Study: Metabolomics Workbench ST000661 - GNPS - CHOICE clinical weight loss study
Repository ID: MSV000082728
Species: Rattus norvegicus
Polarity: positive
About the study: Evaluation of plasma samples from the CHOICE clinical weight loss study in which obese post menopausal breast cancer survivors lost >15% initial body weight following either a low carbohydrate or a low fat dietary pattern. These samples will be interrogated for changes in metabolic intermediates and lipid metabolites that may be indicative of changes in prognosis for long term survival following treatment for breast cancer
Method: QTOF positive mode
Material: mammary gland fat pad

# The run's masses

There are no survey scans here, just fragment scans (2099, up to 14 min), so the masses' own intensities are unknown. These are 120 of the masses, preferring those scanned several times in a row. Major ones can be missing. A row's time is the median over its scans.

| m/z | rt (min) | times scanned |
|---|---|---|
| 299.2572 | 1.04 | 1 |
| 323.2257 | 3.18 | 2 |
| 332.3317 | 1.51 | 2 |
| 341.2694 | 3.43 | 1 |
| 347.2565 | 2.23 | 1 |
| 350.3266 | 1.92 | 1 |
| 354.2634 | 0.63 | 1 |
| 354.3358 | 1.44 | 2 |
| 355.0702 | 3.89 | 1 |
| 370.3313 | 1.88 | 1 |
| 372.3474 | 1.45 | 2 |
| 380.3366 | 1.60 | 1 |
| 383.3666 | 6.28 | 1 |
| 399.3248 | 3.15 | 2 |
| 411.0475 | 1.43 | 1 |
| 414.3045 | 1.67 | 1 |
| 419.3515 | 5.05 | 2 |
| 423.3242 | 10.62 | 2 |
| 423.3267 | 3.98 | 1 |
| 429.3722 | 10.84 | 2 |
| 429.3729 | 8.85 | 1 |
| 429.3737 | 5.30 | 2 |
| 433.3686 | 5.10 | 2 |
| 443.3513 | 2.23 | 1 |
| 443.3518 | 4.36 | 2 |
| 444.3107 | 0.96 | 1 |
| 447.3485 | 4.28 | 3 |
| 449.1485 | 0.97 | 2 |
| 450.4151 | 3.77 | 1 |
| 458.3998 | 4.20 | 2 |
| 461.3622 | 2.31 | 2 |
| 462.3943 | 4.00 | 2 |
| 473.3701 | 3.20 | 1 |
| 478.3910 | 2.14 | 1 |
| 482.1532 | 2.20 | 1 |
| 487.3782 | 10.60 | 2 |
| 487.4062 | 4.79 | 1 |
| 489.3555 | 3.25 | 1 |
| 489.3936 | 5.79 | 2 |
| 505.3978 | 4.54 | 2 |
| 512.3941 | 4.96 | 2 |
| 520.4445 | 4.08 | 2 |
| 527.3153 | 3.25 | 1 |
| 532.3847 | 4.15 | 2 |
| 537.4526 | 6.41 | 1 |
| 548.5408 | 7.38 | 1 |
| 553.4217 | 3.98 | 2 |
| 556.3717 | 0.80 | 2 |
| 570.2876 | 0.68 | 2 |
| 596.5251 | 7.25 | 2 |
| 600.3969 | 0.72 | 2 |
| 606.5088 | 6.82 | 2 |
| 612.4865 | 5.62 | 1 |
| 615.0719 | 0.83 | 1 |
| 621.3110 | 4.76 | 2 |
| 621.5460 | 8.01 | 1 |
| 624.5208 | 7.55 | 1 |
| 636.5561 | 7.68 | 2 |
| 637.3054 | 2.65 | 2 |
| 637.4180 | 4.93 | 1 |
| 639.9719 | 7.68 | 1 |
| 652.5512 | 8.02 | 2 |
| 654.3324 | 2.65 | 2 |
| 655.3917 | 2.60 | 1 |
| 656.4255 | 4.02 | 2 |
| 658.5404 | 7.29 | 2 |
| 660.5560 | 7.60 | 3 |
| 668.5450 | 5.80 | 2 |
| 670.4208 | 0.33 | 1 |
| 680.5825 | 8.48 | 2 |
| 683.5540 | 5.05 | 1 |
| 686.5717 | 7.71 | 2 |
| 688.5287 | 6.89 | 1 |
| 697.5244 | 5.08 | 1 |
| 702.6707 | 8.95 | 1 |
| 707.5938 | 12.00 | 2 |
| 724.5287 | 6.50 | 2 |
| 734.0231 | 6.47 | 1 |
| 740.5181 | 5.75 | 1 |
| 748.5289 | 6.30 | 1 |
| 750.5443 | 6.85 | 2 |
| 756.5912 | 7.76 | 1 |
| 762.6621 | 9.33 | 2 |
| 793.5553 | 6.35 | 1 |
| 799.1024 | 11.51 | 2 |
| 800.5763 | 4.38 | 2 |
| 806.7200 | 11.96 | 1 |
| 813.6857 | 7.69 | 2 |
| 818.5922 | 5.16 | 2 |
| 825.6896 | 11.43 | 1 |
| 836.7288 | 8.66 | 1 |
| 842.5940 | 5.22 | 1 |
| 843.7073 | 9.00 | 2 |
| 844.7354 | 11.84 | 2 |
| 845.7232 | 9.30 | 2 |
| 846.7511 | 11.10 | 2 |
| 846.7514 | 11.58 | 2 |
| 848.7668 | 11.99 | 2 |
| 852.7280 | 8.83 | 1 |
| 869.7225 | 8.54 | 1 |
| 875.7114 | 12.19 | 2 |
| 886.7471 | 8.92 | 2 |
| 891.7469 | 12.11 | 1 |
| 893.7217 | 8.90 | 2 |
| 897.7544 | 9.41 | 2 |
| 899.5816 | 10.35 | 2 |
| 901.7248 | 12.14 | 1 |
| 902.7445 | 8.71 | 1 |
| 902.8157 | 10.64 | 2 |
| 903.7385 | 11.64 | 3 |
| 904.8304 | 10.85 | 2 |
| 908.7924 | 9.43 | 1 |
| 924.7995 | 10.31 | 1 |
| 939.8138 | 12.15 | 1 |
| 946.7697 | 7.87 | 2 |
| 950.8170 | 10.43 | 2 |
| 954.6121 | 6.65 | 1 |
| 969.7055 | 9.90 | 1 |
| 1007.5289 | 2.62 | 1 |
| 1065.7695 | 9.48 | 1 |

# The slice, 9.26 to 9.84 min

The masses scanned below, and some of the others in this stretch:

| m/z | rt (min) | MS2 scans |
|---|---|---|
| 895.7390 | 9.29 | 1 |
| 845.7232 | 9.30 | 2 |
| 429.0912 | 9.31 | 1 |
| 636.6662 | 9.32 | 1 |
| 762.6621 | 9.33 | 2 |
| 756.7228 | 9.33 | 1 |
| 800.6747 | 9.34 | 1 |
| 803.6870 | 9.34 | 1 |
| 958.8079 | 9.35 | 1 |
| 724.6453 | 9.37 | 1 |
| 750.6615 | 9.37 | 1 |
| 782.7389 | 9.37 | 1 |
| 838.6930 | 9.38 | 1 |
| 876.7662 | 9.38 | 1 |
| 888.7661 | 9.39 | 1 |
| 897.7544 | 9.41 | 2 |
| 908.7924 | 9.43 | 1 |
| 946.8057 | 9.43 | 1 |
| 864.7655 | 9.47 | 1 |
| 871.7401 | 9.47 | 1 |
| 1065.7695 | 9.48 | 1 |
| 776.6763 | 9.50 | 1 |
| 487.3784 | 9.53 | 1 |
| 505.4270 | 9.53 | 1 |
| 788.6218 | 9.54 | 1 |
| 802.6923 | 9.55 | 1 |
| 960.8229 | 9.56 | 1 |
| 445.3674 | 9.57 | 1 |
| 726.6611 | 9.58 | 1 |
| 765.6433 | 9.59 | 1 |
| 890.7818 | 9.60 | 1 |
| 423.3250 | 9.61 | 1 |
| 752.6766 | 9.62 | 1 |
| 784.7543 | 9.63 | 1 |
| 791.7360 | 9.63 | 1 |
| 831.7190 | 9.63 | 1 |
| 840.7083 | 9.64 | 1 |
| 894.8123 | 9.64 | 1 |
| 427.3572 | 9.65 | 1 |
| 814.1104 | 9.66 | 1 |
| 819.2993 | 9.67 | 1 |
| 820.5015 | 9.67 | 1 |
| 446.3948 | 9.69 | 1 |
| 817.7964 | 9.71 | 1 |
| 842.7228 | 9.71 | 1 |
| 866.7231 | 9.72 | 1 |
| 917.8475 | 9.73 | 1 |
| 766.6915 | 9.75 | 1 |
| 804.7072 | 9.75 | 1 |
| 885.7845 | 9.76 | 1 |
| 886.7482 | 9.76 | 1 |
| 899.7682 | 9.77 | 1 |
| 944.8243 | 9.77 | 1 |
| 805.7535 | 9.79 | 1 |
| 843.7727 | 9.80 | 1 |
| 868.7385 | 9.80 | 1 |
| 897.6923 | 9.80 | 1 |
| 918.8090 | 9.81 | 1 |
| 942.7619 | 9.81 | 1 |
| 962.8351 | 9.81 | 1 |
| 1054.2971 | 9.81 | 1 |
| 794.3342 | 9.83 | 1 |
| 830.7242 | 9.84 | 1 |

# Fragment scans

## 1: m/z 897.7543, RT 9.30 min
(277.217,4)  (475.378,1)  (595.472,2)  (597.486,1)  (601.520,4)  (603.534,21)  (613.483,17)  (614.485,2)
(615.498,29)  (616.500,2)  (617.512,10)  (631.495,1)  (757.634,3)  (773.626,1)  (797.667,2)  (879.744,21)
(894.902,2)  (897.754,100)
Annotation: Tentative composition C55H102NaO7+.
Assigned peaks:
m/z 897.754 C55H102NaO7+ (precursor)
m/z 879.744 C55H100NaO6+ (loss of H2O)
m/z 797.667 C49H90NaO6+
m/z 613.483 C37H66NaO5+
m/z 597.486 C37H66NaO4+
m/z 595.472 C37H64NaO4+
m/z 277.217 C18H29O2+

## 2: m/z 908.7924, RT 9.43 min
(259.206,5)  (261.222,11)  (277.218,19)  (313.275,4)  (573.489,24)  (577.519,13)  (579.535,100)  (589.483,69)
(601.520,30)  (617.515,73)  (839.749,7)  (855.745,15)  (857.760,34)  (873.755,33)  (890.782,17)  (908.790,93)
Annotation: Ion C55H106NO8+, likely [M+NH4]+ of C55H102O8; structure open.

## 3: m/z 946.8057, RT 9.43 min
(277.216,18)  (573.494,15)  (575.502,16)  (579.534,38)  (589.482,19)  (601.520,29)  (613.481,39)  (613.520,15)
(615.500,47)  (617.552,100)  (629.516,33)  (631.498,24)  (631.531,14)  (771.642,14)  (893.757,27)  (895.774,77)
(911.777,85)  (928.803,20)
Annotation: Ion C58H108NO8+, likely [M+NH4]+ of C58H104O8; structure open.
Assigned peaks:
m/z 928.803 C58H106NO7+ (loss of H2O)
m/z 911.777 C58H103O7+ (loss of H2O + NH3)
m/z 893.757 C58H101O6+ (loss of 2 H2O + NH3)
m/z 771.642 C48H85NO6+•
m/z 631.531 C40H71O5+
m/z 631.498 C39H67O6+
m/z 629.516 C40H69O5+
m/z 617.552 C40H73O4+
m/z 615.500 C39H67O5+
m/z 613.520 C40H69O4+
m/z 601.520 C39H69O4+
m/z 589.482 C37H65O5+
m/z 579.534 C37H71O4+
m/z 575.502 C37H67O4+
m/z 277.216 C18H29O2+

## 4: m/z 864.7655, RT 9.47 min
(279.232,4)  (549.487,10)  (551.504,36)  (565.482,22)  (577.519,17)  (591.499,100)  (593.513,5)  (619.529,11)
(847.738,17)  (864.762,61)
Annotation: Tentative composition C53H102NO7+.
Assigned peaks:
m/z 864.762 C53H102NO7+ (precursor)
m/z 847.738 C53H99O7+ (loss of NH3)
m/z 619.529 C39H71O5+
m/z 593.513 C37H69O5+
m/z 591.499 C37H67O5+
m/z 577.519 C37H69O4+
m/z 565.482 C35H65O5+
m/z 551.504 C35H67O4+
m/z 549.487 C35H65O4+
m/z 279.232 C18H31O2+

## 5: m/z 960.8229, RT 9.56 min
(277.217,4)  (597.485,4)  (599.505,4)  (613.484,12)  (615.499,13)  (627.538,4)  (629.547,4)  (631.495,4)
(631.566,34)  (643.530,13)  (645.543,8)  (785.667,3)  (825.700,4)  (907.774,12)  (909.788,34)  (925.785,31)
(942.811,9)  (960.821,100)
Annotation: Tentative composition C59H110NO8+. Class: Glycerolipids.
Assigned peaks:
m/z 960.821 C59H110NO8+ (precursor)
m/z 942.811 C59H108NO7+ (loss of H2O)
m/z 925.785 C59H105O7+ (loss of H2O + NH3)
m/z 907.774 C59H103O6+ (loss of 2 H2O + NH3)
m/z 785.667 C50H89O6+
m/z 645.543 C41H73O5+
m/z 643.530 C41H71O5+
m/z 631.566 C41H75O4+
m/z 631.495 C39H67O6+
m/z 629.547 C41H73O4+
m/z 627.538 C41H71O4+
m/z 615.499 C39H67O5+
m/z 599.505 C39H67O4+
m/z 277.217 C18H29O2+

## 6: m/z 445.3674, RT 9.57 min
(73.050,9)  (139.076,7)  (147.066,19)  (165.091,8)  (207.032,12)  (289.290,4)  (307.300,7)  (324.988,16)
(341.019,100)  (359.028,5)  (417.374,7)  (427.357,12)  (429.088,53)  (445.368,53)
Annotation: Reads as siloxane background ion.

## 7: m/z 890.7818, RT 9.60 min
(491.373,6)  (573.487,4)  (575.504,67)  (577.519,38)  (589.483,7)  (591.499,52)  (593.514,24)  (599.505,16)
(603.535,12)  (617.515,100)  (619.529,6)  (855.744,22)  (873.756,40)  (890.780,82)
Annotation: Tentative composition C55H104NO7+.
Assigned peaks:
m/z 890.780 C55H104NO7+ (precursor)
m/z 873.756 C55H101O7+ (loss of NH3)
m/z 855.744 C55H99O6+ (loss of H2O + NH3)
m/z 619.529 C39H71O5+
m/z 617.515 C39H69O5+
m/z 603.535 C39H71O4+
m/z 593.514 C37H69O5+
m/z 591.499 C37H67O5+
m/z 589.483 C37H65O5+
m/z 577.519 C37H69O4+
m/z 575.504 C37H67O4+
m/z 573.487 C37H65O4+
m/z 491.373 C30H51O5+

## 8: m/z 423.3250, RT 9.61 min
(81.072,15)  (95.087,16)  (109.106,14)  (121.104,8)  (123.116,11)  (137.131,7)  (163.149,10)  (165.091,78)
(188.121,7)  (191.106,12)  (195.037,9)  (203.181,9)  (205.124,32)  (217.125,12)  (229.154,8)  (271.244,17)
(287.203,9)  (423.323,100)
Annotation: Ion C29H43O2+, likely [M+H]+ of C29H42O2; structure open. Class: Prenol lipids.
Candidates, with the chance of each:
0.23 CC(C)=CCCC(C)=CC=CC(C)=CCCC1(C)CCc2c(C)c(O)c(C)c(C)c2O1 as [M+H]+
0.05 Vatiquinone, CC(C)=CCCC(C)=CCCC(C)=CCCC(C)(O)CCC1=C(C)C(=O)C(C)=C(C)C1=O as [M+H-H2O]+
0.72 something else
Assigned peaks:
m/z 423.323 C29H43O2+ (precursor)
m/z 205.124 C13H17O2+
m/z 203.181 C15H23+
m/z 191.106 C12H15O2+
m/z 165.091 C10H13O2+
m/z 163.149 C12H19+
m/z 123.116 C9H15+

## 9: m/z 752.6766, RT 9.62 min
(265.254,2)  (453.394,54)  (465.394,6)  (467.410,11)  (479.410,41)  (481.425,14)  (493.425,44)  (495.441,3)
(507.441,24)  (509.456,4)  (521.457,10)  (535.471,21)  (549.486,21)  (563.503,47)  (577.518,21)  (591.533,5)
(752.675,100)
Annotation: Lipid: TG 43:1 (C46H86O6, [M+NH4]+).
Assigned peaks:
m/z 752.675 C46H90NO6+ (precursor)
m/z 591.533 C38H71O4+
m/z 577.518 C37H69O4+
m/z 563.503 C36H67O4+
m/z 549.486 C35H65O4+
m/z 535.471 C34H63O4+
m/z 521.457 C33H61O4+
m/z 509.456 C32H61O4+
m/z 507.441 C32H59O4+
m/z 495.441 C31H59O4+
m/z 493.425 C31H57O4+
m/z 481.425 C30H57O4+
m/z 479.410 C30H55O4+
m/z 467.410 C29H55O4+
m/z 465.394 C29H53O4+
m/z 453.394 C28H53O4+
m/z 265.254 C18H33O+

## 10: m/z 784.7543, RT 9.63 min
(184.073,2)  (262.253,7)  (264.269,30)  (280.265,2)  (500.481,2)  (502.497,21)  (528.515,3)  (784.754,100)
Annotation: Tentative composition C52H98NO3+. This ion alone may not settle the call.
Assigned peaks:
m/z 784.754 C52H98NO3+ (precursor)
m/z 528.515 C36H66NO+
m/z 502.497 C34H64NO+
m/z 500.481 C34H62NO+
m/z 280.265 C18H34NO+
m/z 264.269 C18H34N+
m/z 262.253 C18H32N+

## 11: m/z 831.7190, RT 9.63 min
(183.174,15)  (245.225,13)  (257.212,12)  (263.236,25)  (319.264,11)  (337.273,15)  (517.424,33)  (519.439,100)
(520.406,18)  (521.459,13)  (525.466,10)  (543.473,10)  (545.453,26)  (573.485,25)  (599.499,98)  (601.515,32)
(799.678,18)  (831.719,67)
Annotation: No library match. No formula scored well.

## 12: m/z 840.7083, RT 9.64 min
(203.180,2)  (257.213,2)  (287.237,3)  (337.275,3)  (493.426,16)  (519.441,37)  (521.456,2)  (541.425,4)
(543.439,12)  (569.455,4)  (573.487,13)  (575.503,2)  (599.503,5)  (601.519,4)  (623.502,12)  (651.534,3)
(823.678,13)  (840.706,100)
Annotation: Level 3: TG 50:6 | C53H90O6 | [M+NH4]+.
Assigned peaks:
m/z 840.706 C53H94NO6+ (precursor)
m/z 823.678 C53H91O6+ (loss of NH3)
m/z 651.534 C43H71O4+
m/z 623.502 C41H67O4+
m/z 601.519 C39H69O4+
m/z 599.503 C39H67O4+
m/z 575.503 C37H67O4+
m/z 573.487 C37H65O4+
m/z 569.455 C37H61O4+
m/z 543.439 C35H59O4+
m/z 541.425 C35H57O4+
m/z 521.456 C33H61O4+
m/z 519.441 C33H59O4+
m/z 493.426 C31H57O4+
m/z 337.275 C21H37O3+
m/z 287.237 C20H31O+
m/z 257.213 C15H29O3+
m/z 203.180 C15H23+

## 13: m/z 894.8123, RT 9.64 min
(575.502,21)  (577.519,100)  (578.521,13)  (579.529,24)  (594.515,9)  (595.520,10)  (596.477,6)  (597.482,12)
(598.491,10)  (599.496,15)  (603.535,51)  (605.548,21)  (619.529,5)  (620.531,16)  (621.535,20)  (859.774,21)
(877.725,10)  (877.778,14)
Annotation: Tentative composition C55H108NO7+.

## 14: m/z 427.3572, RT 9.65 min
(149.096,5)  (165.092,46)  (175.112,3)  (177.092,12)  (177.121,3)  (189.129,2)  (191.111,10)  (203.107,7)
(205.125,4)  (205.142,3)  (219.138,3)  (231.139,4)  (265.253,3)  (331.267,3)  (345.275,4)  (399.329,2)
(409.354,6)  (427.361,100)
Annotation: Ion C29H47O2+, likely [M+H]+ of C29H46O2; structure open. Class: Prenol lipids.
Candidates for C29H46O2 [M+H]+, with the chance of each:
0.40 CC(C)=CCCC(C)=CCCC(C)CCCC1(C)CCc2c(C)c(O)c(C)c(C)c2O1
0.10 C=CC(C(C)CCC=C(C)CCCC(C)C)C1(C)CCc2c(C)c(O)c(C)c(C)c2O1
0.08 Cc1c(C)c2c(c(C)c1O)CCC(C)(CCCC(C)CC=CC(C)C=CCC(C)C)O2
0.03 CC(C)=CCCC(C)CCCC(C)=CCCC1(C)CCc2c(C)c(O)c(C)c(C)c2O1 (in silico)
0.39 something else
Assigned peaks:
m/z 427.361 C29H47O2+ (precursor)
m/z 399.329 C27H43O2+ (loss of C2H4)
m/z 265.253 C18H33O+
m/z 231.139 C15H19O2+
m/z 219.138 C14H19O2+
m/z 203.107 C13H15O2+
m/z 189.129 C13H17O+
m/z 177.092 C11H13O2+
m/z 175.112 C12H15O+
m/z 165.092 C10H13O2+
m/z 149.096 C10H13O+

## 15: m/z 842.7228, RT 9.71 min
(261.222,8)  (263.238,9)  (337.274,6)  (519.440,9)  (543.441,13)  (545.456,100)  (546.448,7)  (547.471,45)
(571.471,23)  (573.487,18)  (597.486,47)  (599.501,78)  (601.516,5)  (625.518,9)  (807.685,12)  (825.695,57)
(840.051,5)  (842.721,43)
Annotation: [M+NH4]+ of TG 50:5, C53H92O6 (rule-based lipid annotation). Sum composition; the individual chains are not resolved.
Assigned peaks:
m/z 842.721 C53H96NO6+ (precursor)
m/z 825.695 C53H93O6+ (loss of NH3)
m/z 807.685 C53H91O5+ (loss of H2O + NH3)
m/z 625.518 C41H69O4+
m/z 601.516 C39H69O4+
m/z 599.501 C39H67O4+
m/z 597.486 C39H65O4+
m/z 573.487 C37H65O4+
m/z 571.471 C37H63O4+
m/z 547.471 C35H63O4+
m/z 545.456 C35H61O4+
m/z 543.441 C35H59O4+
m/z 519.440 C33H59O4+
m/z 337.274 C21H37O3+
m/z 263.238 C18H31O+
m/z 261.222 C18H29O+

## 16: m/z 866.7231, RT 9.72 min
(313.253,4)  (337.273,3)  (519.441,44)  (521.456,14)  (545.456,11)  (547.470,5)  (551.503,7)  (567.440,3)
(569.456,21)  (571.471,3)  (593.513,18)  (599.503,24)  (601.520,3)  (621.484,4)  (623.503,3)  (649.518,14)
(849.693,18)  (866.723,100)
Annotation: triacylglycerol; TG 52:7; C55H92O6; [M+NH4]+. Only the total of carbons and double bonds is known.
Assigned peaks:
m/z 866.723 C55H96NO6+ (precursor)
m/z 849.693 C55H93O6+ (loss of NH3)
m/z 649.518 C43H69O4+
m/z 623.503 C41H67O4+
m/z 621.484 C41H65O4+
m/z 601.520 C39H69O4+
m/z 599.503 C39H67O4+
m/z 593.513 C37H69O5+
m/z 571.471 C37H63O4+
m/z 569.456 C37H61O4+
m/z 567.440 C37H59O4+
m/z 551.503 C35H67O4+
m/z 547.470 C35H63O4+
m/z 545.456 C35H61O4+
m/z 521.456 C33H61O4+
m/z 519.441 C33H59O4+
m/z 337.273 C21H37O3+
m/z 313.253 C22H33O+

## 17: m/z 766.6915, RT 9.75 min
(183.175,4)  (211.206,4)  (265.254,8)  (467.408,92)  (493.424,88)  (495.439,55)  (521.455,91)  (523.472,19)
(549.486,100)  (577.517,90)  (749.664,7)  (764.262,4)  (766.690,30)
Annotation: triacylglycerol; TG 44:1; C47H88O6; [M+NH4]+.
Assigned peaks:
m/z 766.690 C47H92NO6+ (precursor)
m/z 749.664 C47H89O6+ (loss of NH3)
m/z 577.517 C37H69O4+
m/z 549.486 C35H65O4+
m/z 523.472 C33H63O4+
m/z 521.455 C33H61O4+
m/z 495.439 C31H59O4+
m/z 493.424 C31H57O4+
m/z 467.408 C29H55O4+
m/z 265.254 C18H33O+
m/z 211.206 C14H27O+
m/z 183.175 C12H23O+

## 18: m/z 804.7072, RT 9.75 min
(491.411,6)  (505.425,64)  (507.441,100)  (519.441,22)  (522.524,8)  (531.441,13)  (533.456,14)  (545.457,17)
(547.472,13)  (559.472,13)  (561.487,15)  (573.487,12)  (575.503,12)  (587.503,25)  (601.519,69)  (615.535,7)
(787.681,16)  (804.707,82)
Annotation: Level 3: TG 47:3 | C50H90O6 | [M+NH4]+.
Assigned peaks:
m/z 804.707 C50H94NO6+ (precursor)
m/z 787.681 C50H91O6+ (loss of NH3)
m/z 615.535 C40H71O4+
m/z 601.519 C39H69O4+
m/z 587.503 C38H67O4+
m/z 575.503 C37H67O4+
m/z 573.487 C37H65O4+
m/z 561.487 C36H65O4+
m/z 559.472 C36H63O4+
m/z 547.472 C35H63O4+
m/z 545.457 C35H61O4+
m/z 533.456 C34H61O4+
m/z 531.441 C34H59O4+
m/z 522.524 C34H68NO2+
m/z 519.441 C33H59O4+
m/z 507.441 C32H59O4+
m/z 505.425 C32H57O4+
m/z 491.411 C31H55O4+

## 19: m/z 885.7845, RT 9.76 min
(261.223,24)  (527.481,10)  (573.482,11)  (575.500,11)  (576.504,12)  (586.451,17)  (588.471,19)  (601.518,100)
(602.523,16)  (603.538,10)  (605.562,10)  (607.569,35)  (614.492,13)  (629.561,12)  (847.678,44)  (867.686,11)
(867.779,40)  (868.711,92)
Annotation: Tentative composition C57H105O6+.
Assigned peaks:
m/z 867.779 C57H103O5+ (loss of H2O)
m/z 614.492 C39H66O5+•
m/z 607.569 C39H75O4+
m/z 603.538 C39H71O4+
m/z 601.518 C39H69O4+
m/z 588.471 C37H64O5+•
m/z 575.500 C37H67O4+
m/z 527.481 C36H63O2+
m/z 261.223 C18H29O+

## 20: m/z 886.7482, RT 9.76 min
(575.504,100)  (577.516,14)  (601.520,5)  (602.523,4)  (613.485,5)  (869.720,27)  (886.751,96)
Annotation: Tentative composition C55H100NO7+.
Assigned peaks:
m/z 886.751 C55H100NO7+ (precursor)
m/z 869.720 C55H97O7+ (loss of NH3)
m/z 613.485 C39H65O5+
m/z 601.520 C39H69O4+
m/z 577.516 C37H69O4+
m/z 575.504 C37H67O4+

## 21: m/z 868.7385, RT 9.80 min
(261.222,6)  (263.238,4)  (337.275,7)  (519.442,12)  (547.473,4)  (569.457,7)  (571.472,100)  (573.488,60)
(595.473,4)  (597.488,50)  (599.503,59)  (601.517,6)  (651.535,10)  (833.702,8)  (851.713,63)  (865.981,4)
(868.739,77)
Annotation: Lipid: TG 52:6 (C55H94O6, [M+NH4]+).
Assigned peaks:
m/z 868.739 C55H98NO6+ (precursor)
m/z 851.713 C55H95O6+ (loss of NH3)
m/z 833.702 C55H93O5+ (loss of H2O + NH3)
m/z 651.535 C43H71O4+
m/z 601.517 C39H69O4+
m/z 599.503 C39H67O4+
m/z 597.488 C39H65O4+
m/z 595.473 C39H63O4+
m/z 573.488 C37H65O4+
m/z 571.472 C37H63O4+
m/z 569.457 C37H61O4+
m/z 547.473 C35H63O4+
m/z 519.442 C33H59O4+
m/z 337.275 C21H37O3+
m/z 263.238 C18H31O+
m/z 261.222 C18H29O+

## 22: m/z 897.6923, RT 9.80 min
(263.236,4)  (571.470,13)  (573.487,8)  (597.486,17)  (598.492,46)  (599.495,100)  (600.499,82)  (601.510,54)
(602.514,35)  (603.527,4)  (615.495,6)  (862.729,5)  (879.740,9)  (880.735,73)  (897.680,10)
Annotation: The ion is C57H94NaO6+. This ion alone may not settle the call.

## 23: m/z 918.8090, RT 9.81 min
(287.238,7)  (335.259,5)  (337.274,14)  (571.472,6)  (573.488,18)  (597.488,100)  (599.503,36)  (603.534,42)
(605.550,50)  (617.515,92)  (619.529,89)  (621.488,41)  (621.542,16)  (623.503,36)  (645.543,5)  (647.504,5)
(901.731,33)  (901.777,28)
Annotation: The ion is C57H108NO7+. Class: Glycerolipids.
Assigned peaks:
m/z 645.543 C41H73O5+
m/z 621.542 C39H73O5+
m/z 619.529 C39H71O5+
m/z 617.515 C39H69O5+
m/z 605.550 C39H73O4+
m/z 603.534 C39H71O4+
m/z 573.488 C37H65O4+
m/z 337.274 C21H37O3+
m/z 335.259 C21H35O3+
m/z 287.238 C20H31O+

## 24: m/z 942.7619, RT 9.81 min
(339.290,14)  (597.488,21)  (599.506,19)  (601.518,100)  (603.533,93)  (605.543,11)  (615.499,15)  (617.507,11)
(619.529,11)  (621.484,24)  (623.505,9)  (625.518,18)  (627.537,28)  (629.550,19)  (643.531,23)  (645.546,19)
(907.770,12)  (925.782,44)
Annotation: Ion C61H100NO6+, likely [M+NH4]+ of C61H96O6; structure open. Class: Glycerolipids. This scan alone may not settle the call.
Assigned peaks:
m/z 645.546 C41H73O5+
m/z 643.531 C41H71O5+
m/z 629.550 C41H73O4+
m/z 627.537 C41H71O4+
m/z 625.518 C41H69O4+
m/z 623.505 C41H67O4+
m/z 621.484 C41H65O4+
m/z 619.529 C39H71O5+
m/z 617.507 C38H67NO5+•
m/z 615.499 C39H67O5+
m/z 605.543 C38H71NO4+•
m/z 603.533 C39H71O4+
m/z 601.518 C39H69O4+
m/z 599.506 C39H67O4+
m/z 597.488 C39H65O4+
m/z 339.290 C21H39O3+

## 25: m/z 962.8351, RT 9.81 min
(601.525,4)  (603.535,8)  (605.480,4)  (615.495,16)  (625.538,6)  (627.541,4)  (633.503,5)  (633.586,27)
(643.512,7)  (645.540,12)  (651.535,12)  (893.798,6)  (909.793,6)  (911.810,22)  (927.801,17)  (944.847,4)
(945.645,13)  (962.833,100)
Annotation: Tentative composition C59H112NO8+.
Assigned peaks:
m/z 962.833 C59H112NO8+ (precursor)
m/z 927.801 C59H107O7+ (loss of H2O + NH3)
m/z 909.793 C59H105O6+ (loss of 2 H2O + NH3)
m/z 643.512 C37H71O8+
m/z 633.586 C41H77O4+
m/z 625.538 C38H73O6+
m/z 605.480 C37H65O6+
m/z 603.535 C39H71O4+

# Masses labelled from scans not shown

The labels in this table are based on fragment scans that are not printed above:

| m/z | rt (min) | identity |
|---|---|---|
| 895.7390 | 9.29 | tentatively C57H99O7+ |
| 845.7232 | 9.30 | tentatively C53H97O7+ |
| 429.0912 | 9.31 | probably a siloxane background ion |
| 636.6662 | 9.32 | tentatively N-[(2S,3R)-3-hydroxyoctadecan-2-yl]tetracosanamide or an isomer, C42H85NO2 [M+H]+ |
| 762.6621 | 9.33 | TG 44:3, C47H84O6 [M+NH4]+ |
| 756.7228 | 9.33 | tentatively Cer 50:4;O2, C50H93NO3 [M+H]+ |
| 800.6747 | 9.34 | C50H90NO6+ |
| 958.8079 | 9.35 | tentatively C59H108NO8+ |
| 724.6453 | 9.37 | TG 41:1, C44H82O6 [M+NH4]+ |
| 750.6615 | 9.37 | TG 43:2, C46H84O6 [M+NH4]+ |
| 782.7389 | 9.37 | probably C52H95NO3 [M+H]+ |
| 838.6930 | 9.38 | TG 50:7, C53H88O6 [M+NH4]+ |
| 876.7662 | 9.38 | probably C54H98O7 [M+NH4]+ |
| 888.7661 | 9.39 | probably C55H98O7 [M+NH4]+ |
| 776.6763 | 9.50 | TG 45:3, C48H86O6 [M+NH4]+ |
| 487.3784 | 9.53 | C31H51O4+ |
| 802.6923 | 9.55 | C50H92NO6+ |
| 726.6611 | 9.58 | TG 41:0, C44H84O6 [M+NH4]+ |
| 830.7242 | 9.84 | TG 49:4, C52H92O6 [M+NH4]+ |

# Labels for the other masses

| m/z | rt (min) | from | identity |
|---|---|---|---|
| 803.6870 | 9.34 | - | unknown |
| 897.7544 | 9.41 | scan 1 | tentatively C55H102NaO7+ |
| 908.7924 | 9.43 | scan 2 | probably C55H102O8 [M+NH4]+ |
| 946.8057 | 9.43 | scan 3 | probably C58H104O8 [M+NH4]+ |
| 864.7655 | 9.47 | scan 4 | tentatively C53H102NO7+ |
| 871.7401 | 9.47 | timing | probably [M+H]+ of the molecule that gives 888.7661 (C55H98O7) |
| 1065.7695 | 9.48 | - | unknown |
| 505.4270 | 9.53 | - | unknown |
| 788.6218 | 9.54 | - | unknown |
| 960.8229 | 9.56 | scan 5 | tentatively C59H110NO8+ |
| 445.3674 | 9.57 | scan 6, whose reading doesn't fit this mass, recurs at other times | unknown (perhaps background, or a peak's tail) |
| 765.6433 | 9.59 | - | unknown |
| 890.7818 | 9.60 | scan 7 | tentatively C55H104NO7+ |
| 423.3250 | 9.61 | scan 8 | probably C29H42O2 [M+H]+ |
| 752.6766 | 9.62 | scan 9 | TG 43:1, C46H86O6 [M+NH4]+ |
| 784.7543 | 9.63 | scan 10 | tentatively C52H98NO3+ |
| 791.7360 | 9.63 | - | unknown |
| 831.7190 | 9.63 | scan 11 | unknown |
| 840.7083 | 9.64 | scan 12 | TG 50:6, C53H90O6 [M+NH4]+ |
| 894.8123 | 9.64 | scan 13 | tentatively C55H108NO7+ |
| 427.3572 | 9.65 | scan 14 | probably C29H46O2 [M+H]+ |
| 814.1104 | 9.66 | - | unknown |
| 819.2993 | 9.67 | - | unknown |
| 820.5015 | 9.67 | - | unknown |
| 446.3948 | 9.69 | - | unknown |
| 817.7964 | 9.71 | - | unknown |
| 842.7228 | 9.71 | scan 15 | TG 50:5, C53H92O6 [M+NH4]+ |
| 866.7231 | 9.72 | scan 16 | TG 52:7, C55H92O6 [M+NH4]+ |
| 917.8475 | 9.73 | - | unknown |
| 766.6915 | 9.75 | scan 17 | TG 44:1, C47H88O6 [M+NH4]+ |
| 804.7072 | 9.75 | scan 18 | TG 47:3, C50H90O6 [M+NH4]+ |
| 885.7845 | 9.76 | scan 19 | tentatively C57H105O6+ |
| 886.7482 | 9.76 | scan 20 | tentatively C55H100NO7+ |
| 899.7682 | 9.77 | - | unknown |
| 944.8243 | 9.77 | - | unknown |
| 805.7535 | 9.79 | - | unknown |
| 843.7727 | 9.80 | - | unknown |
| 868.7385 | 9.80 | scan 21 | TG 52:6, C55H94O6 [M+NH4]+ |
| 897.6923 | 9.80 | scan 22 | probably C57H94NaO6+ |
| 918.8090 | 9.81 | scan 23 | C57H108NO7+ |
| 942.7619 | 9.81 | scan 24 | probably C61H96O6 [M+NH4]+ |
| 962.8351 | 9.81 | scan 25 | tentatively C59H112NO8+ |
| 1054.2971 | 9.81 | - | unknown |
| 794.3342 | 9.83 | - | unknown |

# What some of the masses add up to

- At 9.39 min, 2 masses probably come from one molecule, C55H98O7: 888.7661 [M+NH4]+ and 871.7401 [M+H]+.